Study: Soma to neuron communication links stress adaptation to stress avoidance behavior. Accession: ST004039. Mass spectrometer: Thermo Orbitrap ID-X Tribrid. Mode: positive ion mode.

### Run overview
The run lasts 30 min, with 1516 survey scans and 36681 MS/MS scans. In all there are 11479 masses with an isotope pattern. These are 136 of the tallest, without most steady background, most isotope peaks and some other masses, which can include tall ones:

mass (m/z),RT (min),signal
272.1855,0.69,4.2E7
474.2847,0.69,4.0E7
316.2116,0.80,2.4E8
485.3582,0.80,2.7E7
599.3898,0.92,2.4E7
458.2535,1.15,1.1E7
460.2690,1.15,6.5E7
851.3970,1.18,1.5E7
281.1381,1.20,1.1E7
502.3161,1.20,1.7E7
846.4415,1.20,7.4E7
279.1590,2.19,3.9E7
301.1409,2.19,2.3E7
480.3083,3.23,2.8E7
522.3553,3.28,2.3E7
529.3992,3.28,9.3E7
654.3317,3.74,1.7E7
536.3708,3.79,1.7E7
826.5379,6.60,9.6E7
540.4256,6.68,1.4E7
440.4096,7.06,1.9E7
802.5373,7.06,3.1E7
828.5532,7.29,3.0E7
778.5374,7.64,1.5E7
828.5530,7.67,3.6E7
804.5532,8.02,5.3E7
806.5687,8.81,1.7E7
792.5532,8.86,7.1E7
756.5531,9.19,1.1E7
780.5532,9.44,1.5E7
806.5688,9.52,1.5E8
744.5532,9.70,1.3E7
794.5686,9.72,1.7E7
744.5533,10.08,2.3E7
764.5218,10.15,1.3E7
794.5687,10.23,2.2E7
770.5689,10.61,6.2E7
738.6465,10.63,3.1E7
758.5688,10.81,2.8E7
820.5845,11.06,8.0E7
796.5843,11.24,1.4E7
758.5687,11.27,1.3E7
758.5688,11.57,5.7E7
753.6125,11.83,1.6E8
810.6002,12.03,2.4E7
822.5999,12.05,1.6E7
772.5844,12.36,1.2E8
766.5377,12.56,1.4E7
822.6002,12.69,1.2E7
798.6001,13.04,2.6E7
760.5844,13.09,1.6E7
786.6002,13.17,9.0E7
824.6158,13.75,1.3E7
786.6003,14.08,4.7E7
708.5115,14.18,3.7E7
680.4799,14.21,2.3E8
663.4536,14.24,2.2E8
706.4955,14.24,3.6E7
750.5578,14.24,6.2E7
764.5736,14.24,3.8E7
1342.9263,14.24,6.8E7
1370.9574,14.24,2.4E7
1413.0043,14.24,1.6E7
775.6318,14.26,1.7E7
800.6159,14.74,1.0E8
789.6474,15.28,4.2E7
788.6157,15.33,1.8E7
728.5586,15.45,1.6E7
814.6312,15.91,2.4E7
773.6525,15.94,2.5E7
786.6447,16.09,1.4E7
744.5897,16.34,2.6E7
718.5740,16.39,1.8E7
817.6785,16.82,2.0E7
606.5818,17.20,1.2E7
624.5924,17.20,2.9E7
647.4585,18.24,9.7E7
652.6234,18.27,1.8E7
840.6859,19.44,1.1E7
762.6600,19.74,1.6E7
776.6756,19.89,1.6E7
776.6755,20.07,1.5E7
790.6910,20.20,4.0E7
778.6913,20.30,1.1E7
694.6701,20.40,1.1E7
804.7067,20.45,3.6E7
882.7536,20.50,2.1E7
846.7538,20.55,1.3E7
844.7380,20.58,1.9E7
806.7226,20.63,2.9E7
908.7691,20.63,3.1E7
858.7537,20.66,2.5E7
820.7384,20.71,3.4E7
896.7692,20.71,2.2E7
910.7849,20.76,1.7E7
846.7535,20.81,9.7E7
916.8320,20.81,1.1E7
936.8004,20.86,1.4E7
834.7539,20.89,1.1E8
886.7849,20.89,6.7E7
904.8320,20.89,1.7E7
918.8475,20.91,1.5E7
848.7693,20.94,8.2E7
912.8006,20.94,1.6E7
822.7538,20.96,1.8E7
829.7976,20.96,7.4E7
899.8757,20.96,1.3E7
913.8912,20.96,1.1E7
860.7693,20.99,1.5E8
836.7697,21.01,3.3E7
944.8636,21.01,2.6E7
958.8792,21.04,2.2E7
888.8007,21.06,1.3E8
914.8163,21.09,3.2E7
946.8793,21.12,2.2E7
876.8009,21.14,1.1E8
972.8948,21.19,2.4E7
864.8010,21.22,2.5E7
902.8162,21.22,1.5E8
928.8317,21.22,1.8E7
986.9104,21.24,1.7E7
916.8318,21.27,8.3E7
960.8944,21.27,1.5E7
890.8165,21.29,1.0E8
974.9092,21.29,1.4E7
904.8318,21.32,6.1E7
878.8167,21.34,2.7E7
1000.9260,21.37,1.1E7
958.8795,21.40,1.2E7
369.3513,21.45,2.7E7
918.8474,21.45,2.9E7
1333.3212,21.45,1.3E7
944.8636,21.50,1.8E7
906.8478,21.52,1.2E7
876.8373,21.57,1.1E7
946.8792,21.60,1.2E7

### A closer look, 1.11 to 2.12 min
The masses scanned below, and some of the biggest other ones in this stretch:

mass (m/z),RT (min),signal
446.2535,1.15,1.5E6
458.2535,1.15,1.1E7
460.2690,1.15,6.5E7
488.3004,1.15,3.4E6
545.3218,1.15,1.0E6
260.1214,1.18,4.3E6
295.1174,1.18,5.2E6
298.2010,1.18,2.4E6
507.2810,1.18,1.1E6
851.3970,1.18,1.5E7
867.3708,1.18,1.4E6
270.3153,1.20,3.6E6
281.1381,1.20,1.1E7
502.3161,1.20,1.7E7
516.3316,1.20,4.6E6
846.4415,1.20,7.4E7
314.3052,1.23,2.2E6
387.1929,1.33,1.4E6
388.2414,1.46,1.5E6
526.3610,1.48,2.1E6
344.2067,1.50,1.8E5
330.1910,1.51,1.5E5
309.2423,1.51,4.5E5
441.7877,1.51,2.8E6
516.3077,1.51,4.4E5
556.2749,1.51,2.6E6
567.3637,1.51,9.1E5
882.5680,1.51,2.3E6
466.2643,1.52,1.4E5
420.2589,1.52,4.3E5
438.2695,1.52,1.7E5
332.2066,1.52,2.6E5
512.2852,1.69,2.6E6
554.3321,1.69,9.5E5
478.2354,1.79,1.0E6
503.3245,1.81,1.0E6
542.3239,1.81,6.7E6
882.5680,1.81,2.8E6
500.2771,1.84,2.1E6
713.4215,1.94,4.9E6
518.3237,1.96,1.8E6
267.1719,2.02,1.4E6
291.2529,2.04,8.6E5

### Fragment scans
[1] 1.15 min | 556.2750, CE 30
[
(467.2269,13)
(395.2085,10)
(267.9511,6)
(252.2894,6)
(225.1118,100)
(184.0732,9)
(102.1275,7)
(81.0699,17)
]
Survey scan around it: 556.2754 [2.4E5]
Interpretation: Likely formula C27H38O11 ([M+NH4]+, ion C27H42NO11+). Estimated probability 0.83. Likely class: Carboxylic acids and derivatives.
Candidates for C27H38O11 [M+NH4]+, with the chance of each:
C=CC(=O)OCC(CC)(COCCC(=O)OCC(CC)(COC(=O)C=C)COC(=O)C=C)COC(=O)C=C (0.46)
C=CC(=O)OCCC(=O)OCC(CC)(COCC(CC)(COC(=O)C=C)COC(=O)C=C)COC(=O)C=C (in silico) (0.04)
not listed (0.50)
Peak formulas, by exact mass:
81.0699: C6H9+
225.1118: C12H17O4+
467.2269: C24H35O9+ (C3H7NO2 lost)

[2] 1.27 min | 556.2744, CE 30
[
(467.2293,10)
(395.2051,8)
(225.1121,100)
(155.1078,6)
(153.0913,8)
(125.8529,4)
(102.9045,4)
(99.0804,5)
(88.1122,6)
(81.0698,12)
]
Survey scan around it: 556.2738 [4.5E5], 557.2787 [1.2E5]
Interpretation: Likely formula C27H38O11 ([M+NH4]+, ion C27H42NO11+). Estimated probability 0.86. Likely class: Carboxylic acids and derivatives.
Candidates for C27H38O11 [M+NH4]+, with the chance of each:
C=CC(=O)OCC(CC)(COCCC(=O)OCC(CC)(COC(=O)C=C)COC(=O)C=C)COC(=O)C=C (0.46)
C=CC(=O)OCCC(=O)OCC(CC)(COCC(CC)(COC(=O)C=C)COC(=O)C=C)COC(=O)C=C (in silico) (0.04)
not listed (0.50)
Peak formulas, by exact mass:
81.0698: C6H9+
99.0804: C6H11O+
153.0913: C9H13O2+
225.1121: C12H17O4+
395.2051: C21H31O7+ (C6H11NO4 lost)

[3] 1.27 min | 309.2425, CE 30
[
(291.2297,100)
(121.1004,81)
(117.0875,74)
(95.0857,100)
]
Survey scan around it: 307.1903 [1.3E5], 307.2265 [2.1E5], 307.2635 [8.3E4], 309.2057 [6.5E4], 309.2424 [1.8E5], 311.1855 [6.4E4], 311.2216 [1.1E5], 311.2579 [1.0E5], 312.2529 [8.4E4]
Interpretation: Composition C19H33O3+; not identified further. Estimated probability 0.96.
Candidates for C19H32O3 [M+H]+, with the chance of each:
CC(C)C1CCC2C1(C)CCC13CCC(C)(O1)C(CO)C23O (0.09)
Isoobtusilactone A, C=C1OC(=O)C(=CCCCCCCCCCCCCC)C1O (0.07)
not listed (0.84)
Peak formulas, by exact mass:
95.0857: C7H11+
121.1004: C9H13+ (C10H20O3 lost)

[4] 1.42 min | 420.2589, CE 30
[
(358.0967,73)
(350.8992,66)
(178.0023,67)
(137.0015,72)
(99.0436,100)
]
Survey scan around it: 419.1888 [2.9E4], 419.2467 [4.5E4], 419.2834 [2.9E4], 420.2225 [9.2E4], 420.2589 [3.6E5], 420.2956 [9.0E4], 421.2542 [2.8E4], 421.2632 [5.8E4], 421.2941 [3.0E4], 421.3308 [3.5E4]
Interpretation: Ion formula probably C20H38NO8+. A better scan would help confirm this. Some main peaks are unassigned, so the spectrum may be mixed.

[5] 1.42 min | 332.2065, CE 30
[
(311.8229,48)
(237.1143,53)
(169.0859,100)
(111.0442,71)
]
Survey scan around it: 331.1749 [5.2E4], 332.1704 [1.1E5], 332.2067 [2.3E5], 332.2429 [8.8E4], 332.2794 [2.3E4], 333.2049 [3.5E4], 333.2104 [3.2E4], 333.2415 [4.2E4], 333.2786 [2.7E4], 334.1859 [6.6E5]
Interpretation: Ion formula probably C16H30NO6+. A better scan would help confirm this. Estimated probability 0.71. The spectrum may be mixed.
Peak formulas, by exact mass:
111.0442: C6H7O2+
169.0859: C9H13O3+ (C7H17NO3 lost)

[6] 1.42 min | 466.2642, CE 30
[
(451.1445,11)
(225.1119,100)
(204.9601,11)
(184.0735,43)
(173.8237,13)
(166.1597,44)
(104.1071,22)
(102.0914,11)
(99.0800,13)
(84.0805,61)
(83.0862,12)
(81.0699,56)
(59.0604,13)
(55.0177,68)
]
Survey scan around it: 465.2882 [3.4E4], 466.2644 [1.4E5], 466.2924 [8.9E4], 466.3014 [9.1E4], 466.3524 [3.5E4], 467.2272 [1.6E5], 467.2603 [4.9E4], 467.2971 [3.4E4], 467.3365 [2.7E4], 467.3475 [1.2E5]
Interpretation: Low-mass fragments fit 104.1071 C5H14NO+, 102.0914 C5H12NO+, 99.0800 C6H11O+, 84.0805 C5H10N+, 81.0699 C6H9+, 59.0604 C2H7N2+, 55.0177 C3H3O+. No formula scored well. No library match. The spectrum may be mixed.

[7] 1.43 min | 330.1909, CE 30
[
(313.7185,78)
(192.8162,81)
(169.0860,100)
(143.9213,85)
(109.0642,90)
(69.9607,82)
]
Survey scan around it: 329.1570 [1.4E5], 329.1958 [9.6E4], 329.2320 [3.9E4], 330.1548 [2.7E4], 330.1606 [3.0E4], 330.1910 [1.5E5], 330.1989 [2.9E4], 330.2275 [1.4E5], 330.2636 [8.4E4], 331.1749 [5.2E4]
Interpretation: Ion formula probably C16H28NO6+. Some main peaks are unassigned, so the spectrum may be mixed. The spectrum may be mixed.

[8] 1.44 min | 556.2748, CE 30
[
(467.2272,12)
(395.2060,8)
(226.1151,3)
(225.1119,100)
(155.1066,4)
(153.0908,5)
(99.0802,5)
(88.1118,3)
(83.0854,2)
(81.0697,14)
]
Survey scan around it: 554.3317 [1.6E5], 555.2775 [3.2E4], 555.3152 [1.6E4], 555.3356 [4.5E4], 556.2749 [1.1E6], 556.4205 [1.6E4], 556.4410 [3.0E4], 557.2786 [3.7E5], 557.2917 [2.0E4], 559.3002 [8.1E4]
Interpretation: Likely formula C27H38O11 ([M+NH4]+, ion C27H42NO11+). Estimated probability 0.86. Likely class: Carboxylic acids and derivatives.
Candidates for C27H38O11 [M+NH4]+, with the chance of each:
C=CC(=O)OCC(CC)(COCCC(=O)OCC(CC)(COC(=O)C=C)COC(=O)C=C)COC(=O)C=C (0.46)
C=CC(=O)OCCC(=O)OCC(CC)(COCC(CC)(COC(=O)C=C)COC(=O)C=C)COC(=O)C=C (in silico) (0.04)
not listed (0.50)
Peak formulas, by exact mass:
81.0697: C6H9+
99.0802: C6H11O+
153.0908: C9H13O2+
225.1119: C12H17O4+
395.2060: C21H31O7+ (C6H11NO4 lost)
467.2272: C24H35O9+ (C3H7NO2 lost)

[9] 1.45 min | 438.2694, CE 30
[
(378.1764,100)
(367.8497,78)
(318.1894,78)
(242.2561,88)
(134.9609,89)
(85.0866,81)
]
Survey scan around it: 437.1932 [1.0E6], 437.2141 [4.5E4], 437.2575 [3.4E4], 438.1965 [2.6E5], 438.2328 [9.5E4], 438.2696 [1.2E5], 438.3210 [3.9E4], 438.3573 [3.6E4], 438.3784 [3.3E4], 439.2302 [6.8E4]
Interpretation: Ion formula probably C20H40NO9+. Another ion of the same compound would help confirm this. The spectrum may be mixed.

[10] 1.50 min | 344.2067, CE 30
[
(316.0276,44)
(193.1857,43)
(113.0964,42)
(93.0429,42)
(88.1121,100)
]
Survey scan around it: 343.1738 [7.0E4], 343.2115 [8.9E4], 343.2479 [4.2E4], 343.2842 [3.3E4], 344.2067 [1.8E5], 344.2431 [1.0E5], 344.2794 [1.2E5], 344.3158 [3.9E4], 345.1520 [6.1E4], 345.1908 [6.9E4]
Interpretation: Ion formula probably C17H30NO6+. A better scan would help confirm this. Estimated probability 0.89. The spectrum may be mixed.
Peak formulas, by exact mass:
88.1121: C5H14N+
113.0964: C7H13O+

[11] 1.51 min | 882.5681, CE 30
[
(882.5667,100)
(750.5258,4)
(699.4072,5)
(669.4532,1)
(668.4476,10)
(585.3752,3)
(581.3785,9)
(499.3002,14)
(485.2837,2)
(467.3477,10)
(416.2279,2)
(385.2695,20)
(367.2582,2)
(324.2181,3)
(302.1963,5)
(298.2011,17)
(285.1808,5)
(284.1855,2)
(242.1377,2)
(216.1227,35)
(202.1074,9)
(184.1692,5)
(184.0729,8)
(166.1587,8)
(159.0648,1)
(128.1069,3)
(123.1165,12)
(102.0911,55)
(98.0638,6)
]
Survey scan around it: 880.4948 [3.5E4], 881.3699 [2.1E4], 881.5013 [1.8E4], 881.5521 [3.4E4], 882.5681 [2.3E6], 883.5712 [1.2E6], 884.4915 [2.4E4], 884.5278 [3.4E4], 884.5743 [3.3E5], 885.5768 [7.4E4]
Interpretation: Low-mass fragments fit 166.1587 C11H20N+, 128.1069 C7H14NO+, 123.1165 C9H15+, 102.0911 C5H12NO+. No formula scored well. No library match.

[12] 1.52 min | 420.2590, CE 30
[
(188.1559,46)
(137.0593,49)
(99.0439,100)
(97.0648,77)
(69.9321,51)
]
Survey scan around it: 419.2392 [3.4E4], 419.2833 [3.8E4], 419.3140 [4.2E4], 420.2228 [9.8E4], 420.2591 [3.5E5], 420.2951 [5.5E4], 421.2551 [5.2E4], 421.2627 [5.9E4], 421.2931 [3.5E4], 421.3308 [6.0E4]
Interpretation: Ion formula probably C20H38NO8+. A better scan would help confirm this. Estimated probability 0.78.
Peak formulas, by exact mass:
97.0648: C6H9O+
99.0439: C5H7O2+
137.0593: C8H9O2+
188.1559: C14H20+•

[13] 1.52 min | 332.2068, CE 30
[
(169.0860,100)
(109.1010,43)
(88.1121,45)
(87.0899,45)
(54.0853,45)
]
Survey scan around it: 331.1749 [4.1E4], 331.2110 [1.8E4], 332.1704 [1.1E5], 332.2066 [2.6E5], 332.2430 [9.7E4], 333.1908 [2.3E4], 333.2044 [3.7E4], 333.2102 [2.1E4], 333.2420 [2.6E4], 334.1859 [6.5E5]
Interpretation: Ion formula probably C16H30NO6+. A better scan would help confirm this. Estimated probability 0.71.
Peak formulas, by exact mass:
88.1121: C5H14N+
109.1010: C8H13+
169.0860: C9H13O3+ (C7H17NO3 lost)

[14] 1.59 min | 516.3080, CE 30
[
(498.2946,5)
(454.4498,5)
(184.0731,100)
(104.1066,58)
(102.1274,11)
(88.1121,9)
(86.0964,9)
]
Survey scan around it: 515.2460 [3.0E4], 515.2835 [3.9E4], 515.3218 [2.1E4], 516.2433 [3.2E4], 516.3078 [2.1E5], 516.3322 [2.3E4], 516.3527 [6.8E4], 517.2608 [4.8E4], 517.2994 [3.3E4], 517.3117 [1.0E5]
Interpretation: LPC 18:4, C26H46NO7P, [M+H]+; lysophosphatidylcholine by its class-specific fragments.
Peak formulas, by exact mass:
86.0964: C5H12N+
88.1121: C5H14N+
102.1274: C6H16N+
104.1066: C5H14NO+
184.0731: C5H15NO4P+

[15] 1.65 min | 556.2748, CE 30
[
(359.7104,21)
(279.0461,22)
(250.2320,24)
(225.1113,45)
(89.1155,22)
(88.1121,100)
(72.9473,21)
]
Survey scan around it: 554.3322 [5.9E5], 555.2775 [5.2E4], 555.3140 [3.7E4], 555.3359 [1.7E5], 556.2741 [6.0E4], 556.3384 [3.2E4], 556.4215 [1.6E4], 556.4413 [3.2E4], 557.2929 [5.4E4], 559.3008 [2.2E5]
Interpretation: Ion formula probably C27H42NO11+. Estimated probability 0.84. Likely class: Carboxylic acids and derivatives. A better scan would help confirm this. The spectrum may be mixed.
Peak formulas, by exact mass:
225.1113: C12H17O4+

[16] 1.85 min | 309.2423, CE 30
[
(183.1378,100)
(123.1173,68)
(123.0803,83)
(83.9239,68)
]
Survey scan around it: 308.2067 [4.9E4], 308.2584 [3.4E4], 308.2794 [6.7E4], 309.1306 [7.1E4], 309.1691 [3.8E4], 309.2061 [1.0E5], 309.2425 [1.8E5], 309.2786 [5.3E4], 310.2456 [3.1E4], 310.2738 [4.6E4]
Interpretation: Composition C19H33O3+; not identified further. Estimated probability 0.91.
Candidates for C19H32O3 [M+H]+, with the chance of each:
CCCCC(CC)CC1(CC)C=C(CC)C(=CC(=O)OC)O1 (0.08)
CC(C)(C)C(=O)OCC1C(=O)CCC2C(C)(C)CCCC12C (0.04)
not listed (0.88)
Peak formulas, by exact mass:
123.0803: C8H11O+ (C11H22O2 lost)
123.1173: C9H15+ (C10H18O3 lost)
183.1378: C11H19O2+ (C8H14O lost)

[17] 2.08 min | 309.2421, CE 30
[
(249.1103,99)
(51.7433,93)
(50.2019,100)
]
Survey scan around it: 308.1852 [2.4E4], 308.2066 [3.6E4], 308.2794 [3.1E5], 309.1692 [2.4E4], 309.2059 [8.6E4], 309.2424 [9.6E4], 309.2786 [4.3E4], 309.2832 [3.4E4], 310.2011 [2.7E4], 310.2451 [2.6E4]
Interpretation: Composition C19H33O3+; not identified further. A better scan would help confirm this. Some main peaks are unassigned, so the spectrum may be mixed. The spectrum may be mixed.

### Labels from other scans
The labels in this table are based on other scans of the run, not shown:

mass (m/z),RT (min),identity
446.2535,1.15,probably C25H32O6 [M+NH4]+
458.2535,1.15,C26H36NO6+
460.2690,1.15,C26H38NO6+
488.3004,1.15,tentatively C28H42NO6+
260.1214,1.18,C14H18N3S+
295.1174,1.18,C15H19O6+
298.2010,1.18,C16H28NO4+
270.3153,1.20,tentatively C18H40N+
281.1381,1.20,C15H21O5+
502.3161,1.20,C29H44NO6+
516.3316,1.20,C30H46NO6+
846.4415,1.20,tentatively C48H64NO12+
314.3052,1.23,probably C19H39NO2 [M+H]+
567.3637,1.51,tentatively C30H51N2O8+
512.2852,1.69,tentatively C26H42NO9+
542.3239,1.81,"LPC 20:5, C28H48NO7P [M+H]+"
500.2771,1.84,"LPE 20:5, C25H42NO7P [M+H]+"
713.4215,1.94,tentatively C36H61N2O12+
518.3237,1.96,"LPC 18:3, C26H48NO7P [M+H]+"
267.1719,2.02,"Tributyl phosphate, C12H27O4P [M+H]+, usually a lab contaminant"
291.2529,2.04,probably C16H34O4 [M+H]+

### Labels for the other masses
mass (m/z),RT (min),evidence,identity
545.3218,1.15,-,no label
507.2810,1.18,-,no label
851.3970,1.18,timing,probably [M+Na]+ of the molecule that gives 846.4415 (tentatively C48H60O12)
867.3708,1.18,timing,probably [M+K]+ of the molecule that gives 846.4415 (tentatively C48H60O12)
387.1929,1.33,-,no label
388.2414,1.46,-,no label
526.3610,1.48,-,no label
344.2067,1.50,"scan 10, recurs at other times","tentatively C17H30NO6+ (the spectrum may be mixed) (perhaps background, or a peak's tail)"
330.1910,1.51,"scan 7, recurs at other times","tentatively C16H28NO6+ (the spectrum may be mixed) (perhaps background, or a peak's tail)"
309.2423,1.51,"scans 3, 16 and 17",C19H33O3+
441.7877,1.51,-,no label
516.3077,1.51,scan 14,"LPC 18:4, C26H46NO7P [M+H]+"
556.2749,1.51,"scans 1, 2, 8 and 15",probably C27H38O11 [M+NH4]+
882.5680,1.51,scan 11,no label
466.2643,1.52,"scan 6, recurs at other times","no label (perhaps background, or a peak's tail)"
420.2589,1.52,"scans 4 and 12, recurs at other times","tentatively C20H38NO8+ (the spectrum may be mixed) (perhaps background, or a peak's tail)"
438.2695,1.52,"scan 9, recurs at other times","tentatively C20H40NO9+ (the spectrum may be mixed) (perhaps background, or a peak's tail)"
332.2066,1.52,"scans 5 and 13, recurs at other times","tentatively C16H30NO6+ (the spectrum may be mixed) (perhaps background, or a peak's tail)"
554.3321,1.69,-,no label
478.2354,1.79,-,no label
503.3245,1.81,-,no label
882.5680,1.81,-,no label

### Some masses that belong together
- At 1.20 min, 3 masses probably come from one molecule, C48H60O12: 846.4415 [M+NH4]+, 851.3970 [M+Na]+ and 867.3708 [M+K]+.